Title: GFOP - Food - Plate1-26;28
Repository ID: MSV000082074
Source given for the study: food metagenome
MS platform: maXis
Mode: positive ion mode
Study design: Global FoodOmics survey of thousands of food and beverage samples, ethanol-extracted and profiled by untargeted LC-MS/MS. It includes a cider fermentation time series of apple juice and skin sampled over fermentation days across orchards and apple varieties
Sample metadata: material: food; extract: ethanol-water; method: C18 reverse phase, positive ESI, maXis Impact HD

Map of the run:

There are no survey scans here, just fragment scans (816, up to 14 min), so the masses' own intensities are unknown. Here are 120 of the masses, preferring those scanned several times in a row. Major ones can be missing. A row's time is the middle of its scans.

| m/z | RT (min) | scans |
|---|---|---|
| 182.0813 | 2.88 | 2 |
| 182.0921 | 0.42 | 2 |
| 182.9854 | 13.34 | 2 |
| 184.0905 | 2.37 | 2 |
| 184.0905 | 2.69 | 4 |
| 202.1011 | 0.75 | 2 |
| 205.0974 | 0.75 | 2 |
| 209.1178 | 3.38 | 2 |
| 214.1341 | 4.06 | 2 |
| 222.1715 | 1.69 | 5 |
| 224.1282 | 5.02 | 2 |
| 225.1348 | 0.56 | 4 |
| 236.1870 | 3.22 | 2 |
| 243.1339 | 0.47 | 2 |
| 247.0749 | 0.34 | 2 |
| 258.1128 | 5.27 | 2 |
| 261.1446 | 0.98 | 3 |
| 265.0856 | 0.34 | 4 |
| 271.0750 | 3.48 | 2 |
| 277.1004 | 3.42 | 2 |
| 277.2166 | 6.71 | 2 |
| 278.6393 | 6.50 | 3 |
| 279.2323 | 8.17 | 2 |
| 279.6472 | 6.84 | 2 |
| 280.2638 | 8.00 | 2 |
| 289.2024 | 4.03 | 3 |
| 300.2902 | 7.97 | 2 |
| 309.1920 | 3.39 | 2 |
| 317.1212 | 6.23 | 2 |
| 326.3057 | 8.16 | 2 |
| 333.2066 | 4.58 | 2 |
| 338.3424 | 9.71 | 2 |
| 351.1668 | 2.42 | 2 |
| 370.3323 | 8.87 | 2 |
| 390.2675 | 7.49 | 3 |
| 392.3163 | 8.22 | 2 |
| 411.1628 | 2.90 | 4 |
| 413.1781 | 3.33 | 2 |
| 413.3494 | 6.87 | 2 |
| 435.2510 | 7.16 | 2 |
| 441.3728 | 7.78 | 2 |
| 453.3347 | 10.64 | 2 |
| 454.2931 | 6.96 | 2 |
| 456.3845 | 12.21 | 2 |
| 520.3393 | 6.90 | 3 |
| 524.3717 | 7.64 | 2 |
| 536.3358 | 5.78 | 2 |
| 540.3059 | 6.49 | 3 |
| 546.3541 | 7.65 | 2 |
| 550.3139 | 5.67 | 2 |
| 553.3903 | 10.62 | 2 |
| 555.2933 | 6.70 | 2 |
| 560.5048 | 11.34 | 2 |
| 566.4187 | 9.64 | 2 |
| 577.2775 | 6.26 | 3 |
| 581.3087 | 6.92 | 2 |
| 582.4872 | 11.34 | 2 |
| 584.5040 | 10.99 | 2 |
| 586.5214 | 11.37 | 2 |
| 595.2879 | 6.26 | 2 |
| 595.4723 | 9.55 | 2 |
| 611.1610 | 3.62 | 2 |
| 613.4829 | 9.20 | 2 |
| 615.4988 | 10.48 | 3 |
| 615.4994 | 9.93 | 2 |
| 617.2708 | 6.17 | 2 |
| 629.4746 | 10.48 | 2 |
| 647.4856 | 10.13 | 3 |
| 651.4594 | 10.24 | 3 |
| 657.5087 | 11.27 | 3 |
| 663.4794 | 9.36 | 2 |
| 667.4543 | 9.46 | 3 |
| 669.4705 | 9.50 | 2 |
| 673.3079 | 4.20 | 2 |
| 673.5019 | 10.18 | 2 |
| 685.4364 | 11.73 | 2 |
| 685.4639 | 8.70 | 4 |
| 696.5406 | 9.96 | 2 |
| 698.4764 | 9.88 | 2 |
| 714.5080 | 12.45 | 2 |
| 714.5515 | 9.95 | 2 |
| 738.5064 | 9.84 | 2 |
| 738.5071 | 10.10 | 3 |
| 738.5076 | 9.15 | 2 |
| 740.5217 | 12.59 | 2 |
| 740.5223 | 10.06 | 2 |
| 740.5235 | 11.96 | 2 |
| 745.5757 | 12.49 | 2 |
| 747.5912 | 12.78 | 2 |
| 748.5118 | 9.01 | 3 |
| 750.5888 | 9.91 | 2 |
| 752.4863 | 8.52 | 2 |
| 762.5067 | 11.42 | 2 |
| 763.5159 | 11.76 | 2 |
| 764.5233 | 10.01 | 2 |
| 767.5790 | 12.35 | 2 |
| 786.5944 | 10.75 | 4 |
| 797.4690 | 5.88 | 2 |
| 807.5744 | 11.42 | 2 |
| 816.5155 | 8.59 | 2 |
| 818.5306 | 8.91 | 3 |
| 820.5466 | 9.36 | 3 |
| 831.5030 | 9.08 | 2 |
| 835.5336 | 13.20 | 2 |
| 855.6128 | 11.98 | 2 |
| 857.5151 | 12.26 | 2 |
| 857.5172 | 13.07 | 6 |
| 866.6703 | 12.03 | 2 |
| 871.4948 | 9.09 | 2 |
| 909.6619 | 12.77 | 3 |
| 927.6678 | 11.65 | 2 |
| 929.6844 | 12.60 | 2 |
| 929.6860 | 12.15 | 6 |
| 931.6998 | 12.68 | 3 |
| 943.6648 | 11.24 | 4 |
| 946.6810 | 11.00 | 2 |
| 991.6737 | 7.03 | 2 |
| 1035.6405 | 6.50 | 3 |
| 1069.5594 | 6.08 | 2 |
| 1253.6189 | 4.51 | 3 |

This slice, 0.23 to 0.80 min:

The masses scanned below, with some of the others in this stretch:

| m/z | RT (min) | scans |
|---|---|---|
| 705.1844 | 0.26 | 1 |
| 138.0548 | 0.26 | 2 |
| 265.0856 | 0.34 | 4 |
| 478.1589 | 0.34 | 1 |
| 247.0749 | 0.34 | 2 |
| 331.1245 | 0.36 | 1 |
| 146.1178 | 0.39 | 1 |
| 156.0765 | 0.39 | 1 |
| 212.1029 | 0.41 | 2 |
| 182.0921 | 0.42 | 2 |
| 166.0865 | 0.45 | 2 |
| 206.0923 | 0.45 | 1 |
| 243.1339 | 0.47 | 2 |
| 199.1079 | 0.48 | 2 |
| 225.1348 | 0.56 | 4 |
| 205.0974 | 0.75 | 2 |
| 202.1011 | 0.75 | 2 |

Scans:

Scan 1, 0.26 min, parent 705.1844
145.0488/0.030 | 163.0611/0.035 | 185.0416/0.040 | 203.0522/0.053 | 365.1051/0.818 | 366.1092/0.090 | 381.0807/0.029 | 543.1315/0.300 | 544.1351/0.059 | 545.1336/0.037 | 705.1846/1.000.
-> Best ion formula, uncertain: C27H38NaO20+. (p = 0.59).
Peak assignments: 163.0611: C6H11O5+; 185.0416: C6H10NaO5+; 203.0522: C6H12NaO6+; 365.1051: C12H22NaO11+; 543.1315: C21H28NaO15+; 705.1846: precursor

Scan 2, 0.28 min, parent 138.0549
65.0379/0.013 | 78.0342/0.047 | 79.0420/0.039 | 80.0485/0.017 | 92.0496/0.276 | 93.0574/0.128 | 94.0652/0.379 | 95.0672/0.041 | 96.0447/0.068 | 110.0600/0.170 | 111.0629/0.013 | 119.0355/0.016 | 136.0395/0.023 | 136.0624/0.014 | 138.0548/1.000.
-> Composition C7H8NO2+; not identified further. (p = 1.00).
Peak assignments: 78.0342: C5H4N+ (C2H4O2 lost); 79.0420: C5H5N+•; 92.0496: C6H6N+ (CH2O2 lost); 93.0574: C6H7N+•; 94.0652: C6H8N+ (CO2 lost); 96.0447: C5H6NO+ (C2H2O lost); 110.0600: C6H8NO+ (CO lost); 138.0548: precursor

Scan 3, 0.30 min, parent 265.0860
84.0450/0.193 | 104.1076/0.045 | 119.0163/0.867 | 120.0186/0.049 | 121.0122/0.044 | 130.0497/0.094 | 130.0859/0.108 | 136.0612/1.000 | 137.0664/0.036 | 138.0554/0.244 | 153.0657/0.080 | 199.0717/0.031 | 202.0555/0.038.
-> [M+H]+ of C9H16N2O5S; best candidate, uncertain: Glutamyl-S-methylcysteine, CSCC(NC(=O)CCC(N)C(=O)O)C(=O)O. (p = 0.67).
Peak assignments: 84.0450: C4H6NO+; 104.1076: C5H14NO+; 119.0163: C4H7O2S+; 121.0122: C3H5O5+; 130.0497: C5H8NO3+; 130.0859: C6H12NO2+; 136.0612: C4H10NO4+; 138.0554: C7H8NO2+; 153.0657: C7H9N2O2+
Structure candidates for C9H16N2O5S [M+H]+, most likely first: Glutamyl-S-methylcysteine, CSCC(NC(=O)CCC(N)C(=O)O)C(=O)O 0.67; something else 0.33

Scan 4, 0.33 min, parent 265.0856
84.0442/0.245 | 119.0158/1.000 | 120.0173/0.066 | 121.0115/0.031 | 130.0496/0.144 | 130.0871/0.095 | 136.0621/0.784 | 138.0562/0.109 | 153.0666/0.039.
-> [M+H]+ of C9H16N2O5S; best candidate, uncertain: Glutamyl-S-methylcysteine, CSCC(NC(=O)CCC(N)C(=O)O)C(=O)O. (p = 0.69).
Peak assignments: 84.0442: C4H6NO+; 119.0158: C4H7O2S+; 130.0496: C5H8NO3+; 130.0871: C6H12NO2+
Structure candidates for C9H16N2O5S [M+H]+, most likely first: Glutamyl-S-methylcysteine, CSCC(NC(=O)CCC(N)C(=O)O)C(=O)O 0.69; something else 0.31

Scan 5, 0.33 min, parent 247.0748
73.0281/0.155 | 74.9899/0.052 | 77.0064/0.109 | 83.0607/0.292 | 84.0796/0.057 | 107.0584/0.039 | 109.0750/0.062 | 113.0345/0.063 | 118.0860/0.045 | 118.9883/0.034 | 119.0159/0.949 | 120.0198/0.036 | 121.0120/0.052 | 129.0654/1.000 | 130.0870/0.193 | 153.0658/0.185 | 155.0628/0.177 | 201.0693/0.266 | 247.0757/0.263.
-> C9H15N2O4S+; most likely C9H14N2O4S as [M+H]+. No structure assigned. (p = 0.77).
Peak assignments: 73.0281: C3H5O2+; 74.9899: C2H3OS+; 77.0064: C2H5OS+; 83.0607: C4H7N2+; 113.0345: C4H5N2O2+; 118.0860: C5H12NO2+; 119.0159: C4H7O2S+; 129.0654: C5H9N2O2+; 130.0870: C6H12NO2+; 153.0658: C7H9N2O2+ (C2H6O2S lost); 155.0628: C7H11N2S+ (C2H4O4 lost); 201.0693: C8H13N2O2S+ (CH2O2 lost); 247.0757: precursor

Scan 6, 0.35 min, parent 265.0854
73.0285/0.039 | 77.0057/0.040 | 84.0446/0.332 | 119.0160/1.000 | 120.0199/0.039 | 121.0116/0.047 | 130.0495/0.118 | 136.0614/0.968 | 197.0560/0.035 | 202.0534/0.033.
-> [M+H]+ of C9H16N2O5S, probably Glutamyl-S-methylcysteine, CSCC(NC(=O)CCC(N)C(=O)O)C(=O)O. (p = 0.70).
Peak assignments: 84.0446: C4H6NO+; 119.0160: C4H7O2S+ (piece *C(CSC)C(=O)O); 121.0116: C7H5S+; 130.0495: C5H8NO3+ (piece *C(=O)CCC(N)C(=O)O); 136.0614: C4H10NO4+
Structure candidates for C9H16N2O5S [M+H]+, most likely first: Glutamyl-S-methylcysteine, CSCC(NC(=O)CCC(N)C(=O)O)C(=O)O 0.70; something else 0.30

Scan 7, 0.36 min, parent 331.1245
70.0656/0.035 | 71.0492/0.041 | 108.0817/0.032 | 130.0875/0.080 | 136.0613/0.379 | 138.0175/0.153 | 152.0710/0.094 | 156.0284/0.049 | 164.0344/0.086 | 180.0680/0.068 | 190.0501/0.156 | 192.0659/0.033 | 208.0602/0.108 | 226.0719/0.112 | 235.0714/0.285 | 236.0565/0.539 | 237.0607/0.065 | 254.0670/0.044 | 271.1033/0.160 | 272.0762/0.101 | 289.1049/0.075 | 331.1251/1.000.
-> C12H19N4O7+; most likely C12H18N4O7 as [M+H]+. No structure assigned. (p = 0.71).
Peak assignments: 70.0656: C4H8N+; 71.0492: C4H7O+; 108.0817: C7H10N+; 136.0613: C4H10NO4+; 138.0175: C4H2N4O2+•; 152.0710: C8H10NO2+; 156.0284: C6H6NO4+; 164.0344: C8H6NO3+; 190.0501: C10H8NO3+; 192.0659: C10H10NO3+; 208.0602: C10H10NO4+; 226.0719: C10H12NO5+; 235.0714: C11H11N2O4+; 254.0670: C11H12NO6+ (CH7N3O lost); 271.1033: C10H15N4O5+ (C2H4O2 lost); 272.0762: C11H14NO7+ (CH5N3 lost); 331.1251: precursor

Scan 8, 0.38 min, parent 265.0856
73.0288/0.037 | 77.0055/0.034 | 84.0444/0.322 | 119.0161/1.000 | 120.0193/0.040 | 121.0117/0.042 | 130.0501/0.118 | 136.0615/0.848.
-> [M+H]+ of C9H16N2O5S, probably Glutamyl-S-methylcysteine, CSCC(NC(=O)CCC(N)C(=O)O)C(=O)O. (p = 0.71).
Peak assignments: 84.0444: C4H6NO+; 119.0161: C4H7O2S+ (piece *C(CSC)C(=O)O); 130.0501: C5H8NO3+ (piece *C(=O)CCC(N)C(=O)O)
Structure candidates for C9H16N2O5S [M+H]+, most likely first: Glutamyl-S-methylcysteine, CSCC(NC(=O)CCC(N)C(=O)O)C(=O)O 0.71; something else 0.29

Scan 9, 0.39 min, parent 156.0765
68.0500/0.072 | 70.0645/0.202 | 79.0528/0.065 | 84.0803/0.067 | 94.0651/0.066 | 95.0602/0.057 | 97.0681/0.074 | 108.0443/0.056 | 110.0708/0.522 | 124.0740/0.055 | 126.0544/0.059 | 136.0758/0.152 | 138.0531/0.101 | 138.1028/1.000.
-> Best ion formula, uncertain: C6H10N3O2+. This scan alone may not settle the call.

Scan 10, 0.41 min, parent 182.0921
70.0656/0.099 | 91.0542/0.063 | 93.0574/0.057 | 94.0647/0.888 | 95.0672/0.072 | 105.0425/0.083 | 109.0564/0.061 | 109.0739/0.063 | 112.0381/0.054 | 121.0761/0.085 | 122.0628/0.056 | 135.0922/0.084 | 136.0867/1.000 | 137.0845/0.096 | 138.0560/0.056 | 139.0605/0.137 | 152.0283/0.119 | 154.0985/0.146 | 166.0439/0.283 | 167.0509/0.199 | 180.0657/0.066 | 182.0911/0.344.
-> C8H12N3O2+; most likely C8H11N3O2 as [M+H]+. No structure assigned. This scan alone may not settle the call. (p = 0.79).
Peak assignments: 70.0656: C4H8N+; 91.0542: C7H7+ (CH5N3O2 lost); 94.0647: C6H8N+ (C2H4N2O2 lost); 121.0761: C7H9N2+ (CH3NO2 lost); 136.0867: C7H10N3+ (CH2O2 lost); 138.0560: C7H8NO2+ (CH4N2 lost); 154.0985: C7H12N3O+ (CO lost); 182.0911: precursor
Structure candidates for C8H11N3O2 [M+H]+, most likely first: CC1NC(C(=O)O)Cc2[nH]cnc21 0.26; CC1(C(=O)O)Cc2nc[nH]c2CN1 0.07; CC1(C(=O)O)NCCc2[nH]cnc21 0.03; something else 0.64

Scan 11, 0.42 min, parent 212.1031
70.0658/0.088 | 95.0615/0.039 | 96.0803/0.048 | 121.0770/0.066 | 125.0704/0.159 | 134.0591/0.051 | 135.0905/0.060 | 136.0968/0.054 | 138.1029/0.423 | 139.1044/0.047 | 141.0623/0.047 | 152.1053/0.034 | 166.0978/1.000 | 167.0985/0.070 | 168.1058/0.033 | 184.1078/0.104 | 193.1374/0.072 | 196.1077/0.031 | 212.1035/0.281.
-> C9H14N3O3+; most likely C9H13N3O3 as [M+H]+. No structure assigned. (p = 0.92).
Peak assignments: 70.0658: C4H8N+; 96.0803: C6H10N+; 121.0770: C7H9N2+ (C2H5NO3 lost); 125.0704: C6H9N2O+ (C3H5NO2 lost); 138.1029: C7H12N3+ (C2H2O3 lost); 166.0978: C8H12N3O+ (CH2O2 lost); 184.1078: C8H14N3O2+ (CO lost); 212.1035: precursor

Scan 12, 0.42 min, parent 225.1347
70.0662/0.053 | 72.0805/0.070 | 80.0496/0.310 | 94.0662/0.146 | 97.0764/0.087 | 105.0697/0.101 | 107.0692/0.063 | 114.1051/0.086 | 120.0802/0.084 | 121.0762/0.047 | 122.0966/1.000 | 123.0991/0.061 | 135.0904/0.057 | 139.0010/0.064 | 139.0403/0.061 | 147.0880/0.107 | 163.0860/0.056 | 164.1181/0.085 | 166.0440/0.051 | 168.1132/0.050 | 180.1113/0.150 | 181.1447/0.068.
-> C10H17N4O2+; most likely C10H16N4O2 as [M+H]+. No structure assigned. (p = 0.80).
Peak assignments: 72.0805: C4H10N+; 80.0496: C5H6N+; 97.0764: C5H9N2+; 105.0697: C8H9+; 120.0802: C8H10N+; 121.0762: C7H9N2+; 122.0966: C8H12N+; 147.0880: C4H11N4O2+ (C6H6 lost); 163.0860: C9H11N2O+ (CH6N2O lost); 164.1181: C9H14N3+ (CH3NO2 lost); 168.1132: C8H14N3O+ (C2H3NO lost); 181.1447: C9H17N4+ (CO2 lost)

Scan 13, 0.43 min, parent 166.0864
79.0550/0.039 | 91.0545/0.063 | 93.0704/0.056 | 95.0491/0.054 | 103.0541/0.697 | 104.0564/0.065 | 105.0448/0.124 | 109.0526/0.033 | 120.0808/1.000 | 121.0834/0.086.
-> Putatively Phenylalanine (C9H11NO2, [M+H]+): NC(Cc1ccccc1)C(=O)O.
Peak assignments: 79.0550: C6H7+ (piece *c1ccccc1); 91.0545: C7H7+ benzyl/tropylium; 93.0704: C7H9+ (piece *Cc1ccccc1); 95.0491: C6H7O+ (C3H5NO lost); 103.0541: C8H7+ (CH5NO2 lost); 120.0808: C8H10N+ phenylalanine immonium

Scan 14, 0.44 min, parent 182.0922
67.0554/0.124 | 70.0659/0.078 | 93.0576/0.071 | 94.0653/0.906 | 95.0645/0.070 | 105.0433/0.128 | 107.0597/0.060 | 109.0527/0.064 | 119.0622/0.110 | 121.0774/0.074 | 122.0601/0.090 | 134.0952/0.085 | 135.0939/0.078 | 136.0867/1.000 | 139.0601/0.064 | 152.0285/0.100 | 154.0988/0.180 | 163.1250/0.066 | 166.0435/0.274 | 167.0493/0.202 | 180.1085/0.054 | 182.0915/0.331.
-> Best ion formula, uncertain: C8H12N3O2+. Possibly formed in the source. (p = 0.87).
Peak assignments: 70.0659: C4H8N+; 94.0653: C6H8N+ (C2H4N2O2 lost); 107.0597: C6H7N2+ (C2H5NO2 lost); 122.0601: C7H8NO+ (CH4N2O lost); 136.0867: C7H10N3+ (CH2O2 lost); 182.0915: precursor

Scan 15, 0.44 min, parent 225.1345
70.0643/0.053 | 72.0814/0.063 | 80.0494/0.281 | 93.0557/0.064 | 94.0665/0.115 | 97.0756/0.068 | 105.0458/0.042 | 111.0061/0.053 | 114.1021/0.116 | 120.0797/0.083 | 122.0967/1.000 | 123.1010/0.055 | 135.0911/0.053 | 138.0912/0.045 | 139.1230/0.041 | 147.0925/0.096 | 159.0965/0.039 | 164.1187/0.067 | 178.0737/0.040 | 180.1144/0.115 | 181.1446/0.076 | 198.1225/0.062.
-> C10H17N4O2+; most likely C10H16N4O2 as [M+H]+. No structure assigned. (p = 0.80).
Peak assignments: 70.0643: C4H8N+; 72.0814: C4H10N+; 80.0494: C5H6N+; 97.0756: C5H9N2+; 114.1021: C5H12N3+; 122.0967: C8H12N+; 135.0911: C8H11N2+ (C2H6N2O2 lost); 138.0912: C8H12NO+ (C2H5N3O lost); 139.1230: C8H15N2+ (C2H2N2O2 lost); 147.0925: C9H11N2+ (CH6N2O2 lost); 164.1187: C9H14N3+ (CH3NO2 lost); 181.1446: C9H17N4+ (CO2 lost)

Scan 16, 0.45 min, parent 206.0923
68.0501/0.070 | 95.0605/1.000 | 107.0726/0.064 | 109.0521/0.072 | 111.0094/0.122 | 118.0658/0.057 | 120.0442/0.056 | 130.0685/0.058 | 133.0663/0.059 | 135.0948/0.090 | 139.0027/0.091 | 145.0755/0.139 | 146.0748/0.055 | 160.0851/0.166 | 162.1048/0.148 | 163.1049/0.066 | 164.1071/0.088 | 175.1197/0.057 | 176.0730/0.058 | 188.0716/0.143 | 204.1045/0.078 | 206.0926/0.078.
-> C10H12N3O2+; most likely C10H11N3O2 as [M+H]+. No structure assigned. (p = 0.78).
Peak assignments: 68.0501: C4H6N+; 95.0605: C5H7N2+; 118.0658: C8H8N+ (C2H4N2O2 lost); 120.0442: C7H6NO+ (C3H6N2O lost); 145.0755: C9H9N2+ (CH3NO2 lost); 206.0926: precursor

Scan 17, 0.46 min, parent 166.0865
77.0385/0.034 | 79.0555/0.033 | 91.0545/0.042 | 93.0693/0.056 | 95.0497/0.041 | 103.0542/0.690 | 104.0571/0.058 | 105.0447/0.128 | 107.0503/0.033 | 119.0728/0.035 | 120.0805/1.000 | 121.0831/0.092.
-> Neutral formula C9H11NO2 ([M+H]+); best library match Phenylalanine, SMILES NC(Cc1ccccc1)C(=O)O.
Peak assignments: 91.0545: C7H7+ benzyl/tropylium; 93.0693: C7H9+ (piece *Cc1ccccc1); 95.0497: C6H7O+ (C3H5NO lost); 103.0542: C8H7+ (CH5NO2 lost); 120.0805: C8H10N+ phenylalanine immonium

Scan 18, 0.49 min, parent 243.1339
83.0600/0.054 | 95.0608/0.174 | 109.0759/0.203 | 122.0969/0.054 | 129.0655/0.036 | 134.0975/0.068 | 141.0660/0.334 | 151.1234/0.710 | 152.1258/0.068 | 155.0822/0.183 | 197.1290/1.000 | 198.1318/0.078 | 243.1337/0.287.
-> C11H19N2O4+; most likely C11H18N2O4 as [M+H]+. No structure assigned. (p = 0.93). Likely class: Carboxylic acids and derivatives.
Peak assignments: 83.0600: C4H7N2+; 95.0608: C5H7N2+; 109.0759: C6H9N2+; 122.0969: C8H12N+; 134.0975: C9H12N+; 141.0660: C6H9N2O2+; 151.1234: C9H15N2+ (C2H4O4 lost); 155.0822: C7H11N2O2+ (C4H8O2 lost); 197.1290: C10H17N2O2+ (CH2O2 lost); 243.1337: precursor

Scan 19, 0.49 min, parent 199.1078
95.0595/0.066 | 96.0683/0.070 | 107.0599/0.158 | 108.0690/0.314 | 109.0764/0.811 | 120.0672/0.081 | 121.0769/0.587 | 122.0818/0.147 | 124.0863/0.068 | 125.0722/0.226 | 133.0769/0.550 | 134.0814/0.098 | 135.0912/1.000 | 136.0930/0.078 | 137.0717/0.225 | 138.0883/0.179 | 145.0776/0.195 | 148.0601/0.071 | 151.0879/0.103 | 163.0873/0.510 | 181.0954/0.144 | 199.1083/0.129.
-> C9H15N2O3+; most likely C9H14N2O3 as [M+H]+. No structure assigned. (p = 0.99).
Peak assignments: 95.0595: C5H7N2+; 107.0599: C6H7N2+ (C3H8O3 lost); 108.0690: C6H8N2+•; 109.0764: C6H9N2+ (C3H6O3 lost); 121.0769: C7H9N2+ (C2H6O3 lost); 133.0769: C8H9N2+; 135.0912: C8H11N2+ (CH2O2 + H2O lost); 137.0717: C7H9N2O+ (C2H6O2 lost); 163.0873: C9H11N2O+ (2 H2O lost); 199.1083: precursor
Structure candidates for C9H14N2O3 [M+H]+, most likely first: 2-Methyl-3-(2',3',4'-trihydroxybutyl)pyrazine, Cc1nccnc1CC(O)C(O)CO 0.36; 4-(6-methylpyrazin-2-yl)butane-1,2,3-triol, Cc1cncc(CC(O)C(O)CO)n1 0.17; something else 0.47

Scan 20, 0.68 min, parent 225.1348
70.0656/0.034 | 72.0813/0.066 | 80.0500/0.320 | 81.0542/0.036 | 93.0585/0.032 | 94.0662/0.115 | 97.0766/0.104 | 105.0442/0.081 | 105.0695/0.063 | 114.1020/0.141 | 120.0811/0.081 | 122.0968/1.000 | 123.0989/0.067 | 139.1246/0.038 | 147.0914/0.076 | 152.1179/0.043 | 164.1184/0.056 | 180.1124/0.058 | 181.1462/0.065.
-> C10H17N4O2+; most likely C10H16N4O2 as [M+H]+. No structure assigned. (p = 0.82).
Peak assignments: 72.0813: C4H10N+; 80.0500: C5H6N+; 97.0766: C5H9N2+; 105.0442: C6H5N2+; 105.0695: C8H9+; 114.1020: C5H12N3+; 120.0811: C8H10N+; 122.0968: C8H12N+; 147.0914: C9H11N2+ (CH6N2O2 lost); 152.1179: C8H14N3+ (C2H3NO2 lost); 164.1184: C9H14N3+ (CH3NO2 lost); 180.1124: C9H14N3O+ (CH3NO lost)

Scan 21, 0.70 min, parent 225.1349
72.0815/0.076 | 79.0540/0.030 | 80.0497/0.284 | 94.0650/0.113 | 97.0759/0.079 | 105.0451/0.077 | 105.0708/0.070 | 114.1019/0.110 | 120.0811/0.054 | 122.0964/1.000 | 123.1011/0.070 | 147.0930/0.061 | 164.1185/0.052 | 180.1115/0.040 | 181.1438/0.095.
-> C10H17N4O2+; most likely C10H16N4O2 as [M+H]+. No structure assigned. (p = 0.82).
Peak assignments: 72.0815: C4H10N+; 80.0497: C5H6N+; 94.0650: C6H8N+; 97.0759: C5H9N2+; 105.0451: C6H5N2+; 105.0708: C8H9+; 114.1019: C5H12N3+; 120.0811: C8H10N+; 122.0964: C8H12N+; 164.1185: C9H14N3+ (CH3NO2 lost); 181.1438: C9H17N4+ (CO2 lost)

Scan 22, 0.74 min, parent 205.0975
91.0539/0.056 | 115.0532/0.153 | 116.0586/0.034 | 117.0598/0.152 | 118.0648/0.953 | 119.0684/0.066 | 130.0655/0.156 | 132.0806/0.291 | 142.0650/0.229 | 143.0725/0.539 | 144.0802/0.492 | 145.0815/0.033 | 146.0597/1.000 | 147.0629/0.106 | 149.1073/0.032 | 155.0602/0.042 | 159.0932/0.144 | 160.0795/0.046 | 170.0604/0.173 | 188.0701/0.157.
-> Tryptophan, C11H12N2O2, [M+H]+, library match (level 2). SMILES NC(Cc1c[nH]c2ccccc12)C(=O)O.
Peak assignments: 91.0539: C7H7+; 118.0648: C8H8N+ (piece *c1c[nH]c2ccccc12); 130.0655: C9H8N+ indolylmethyl (quinolinium); 132.0806: C9H10N+ (piece *Cc1c[nH]c2ccccc12); 142.0650: C10H8N+ (CH5NO2 lost); 143.0725: C10H9N+•; 144.0802: C10H10N+ (CH3NO2 lost); 146.0597: C9H8NO+ (C2H5NO lost); 170.0604: C11H8NO+ (H2O + NH3 lost); 188.0701: C11H10NO2+ (NH3 lost)

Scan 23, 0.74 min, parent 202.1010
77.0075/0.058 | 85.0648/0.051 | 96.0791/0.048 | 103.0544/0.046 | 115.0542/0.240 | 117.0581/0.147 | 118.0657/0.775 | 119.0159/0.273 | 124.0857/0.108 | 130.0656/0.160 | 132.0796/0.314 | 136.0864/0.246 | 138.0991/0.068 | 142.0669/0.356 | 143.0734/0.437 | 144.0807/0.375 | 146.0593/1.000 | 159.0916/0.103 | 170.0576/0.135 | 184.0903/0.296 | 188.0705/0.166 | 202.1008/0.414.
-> Losses from the precursor: H2O to 184.0903. Fragments with one fitting formula: 85.0648 C5H9O+. No formula scored well. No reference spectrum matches.

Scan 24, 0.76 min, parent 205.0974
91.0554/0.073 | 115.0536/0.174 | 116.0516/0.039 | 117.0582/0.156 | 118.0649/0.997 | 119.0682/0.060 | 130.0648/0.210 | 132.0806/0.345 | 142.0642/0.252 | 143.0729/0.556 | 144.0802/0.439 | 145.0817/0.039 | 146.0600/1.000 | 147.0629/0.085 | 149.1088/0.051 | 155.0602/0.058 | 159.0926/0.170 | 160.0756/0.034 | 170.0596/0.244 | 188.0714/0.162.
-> [M+H]+ of Tryptophan (C11H12N2O2); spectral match. NC(Cc1c[nH]c2ccccc12)C(=O)O.
Peak assignments: 115.0536: C9H7+ (C2H6N2O2 lost); 117.0582: C8H7N+•; 118.0649: C8H8N+ (piece *c1c[nH]c2ccccc12); 130.0648: C9H8N+ indolylmethyl (quinolinium); 132.0806: C9H10N+ (piece *Cc1c[nH]c2ccccc12); 143.0729: C10H9N+•; 144.0802: C10H10N+ (CH3NO2 lost); 146.0600: C9H8NO+ (C2H5NO lost); 159.0926: C10H11N2+ tryptophan immonium; 170.0596: C11H8NO+ (H2O + NH3 lost); 188.0714: C11H10NO2+ (NH3 lost)

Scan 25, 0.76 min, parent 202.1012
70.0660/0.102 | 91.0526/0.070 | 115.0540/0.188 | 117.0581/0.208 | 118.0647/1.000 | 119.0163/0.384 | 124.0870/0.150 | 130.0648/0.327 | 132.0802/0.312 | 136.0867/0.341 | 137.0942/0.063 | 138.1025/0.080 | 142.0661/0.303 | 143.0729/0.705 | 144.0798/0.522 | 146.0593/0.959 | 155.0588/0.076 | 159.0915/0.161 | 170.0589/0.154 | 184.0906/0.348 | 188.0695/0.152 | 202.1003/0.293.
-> Losses from the precursor: H2O to 184.0906. Fragments with one fitting formula: 138.1025 C7H12N3+, 124.0870 C6H10N3+. No formula scored well. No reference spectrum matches.

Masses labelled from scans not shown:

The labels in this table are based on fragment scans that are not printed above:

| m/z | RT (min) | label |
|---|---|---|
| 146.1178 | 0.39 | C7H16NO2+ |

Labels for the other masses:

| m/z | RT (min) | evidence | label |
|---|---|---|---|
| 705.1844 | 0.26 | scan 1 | tentatively C27H38NaO20+ |
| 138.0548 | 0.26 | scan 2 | C7H8NO2+ |
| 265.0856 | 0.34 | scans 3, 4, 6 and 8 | likely Glutamyl-S-methylcysteine, C9H16N2O5S [M+H]+ |
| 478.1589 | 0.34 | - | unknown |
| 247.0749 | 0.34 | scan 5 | probably C9H14N2O4S [M+H]+ |
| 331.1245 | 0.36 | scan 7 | probably C12H18N4O7 [M+H]+ |
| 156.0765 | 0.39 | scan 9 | tentatively C6H10N3O2+ |
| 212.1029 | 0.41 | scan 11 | probably C9H13N3O3 [M+H]+ |
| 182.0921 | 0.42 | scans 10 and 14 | probably C8H11N3O2 [M+H]+ |
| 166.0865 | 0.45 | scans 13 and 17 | putatively Phenylalanine, C9H11NO2 [M+H]+ |
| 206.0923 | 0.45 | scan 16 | probably C10H11N3O2 [M+H]+ |
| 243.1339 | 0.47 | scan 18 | probably C11H18N2O4 [M+H]+ |
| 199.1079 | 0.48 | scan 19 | probably C9H14N2O3 [M+H]+ |
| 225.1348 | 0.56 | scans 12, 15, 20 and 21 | probably C10H16N4O2 [M+H]+ |
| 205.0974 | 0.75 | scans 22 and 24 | putatively Tryptophan, C11H12N2O2 [M+H]+ |
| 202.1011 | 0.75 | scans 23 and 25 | unknown |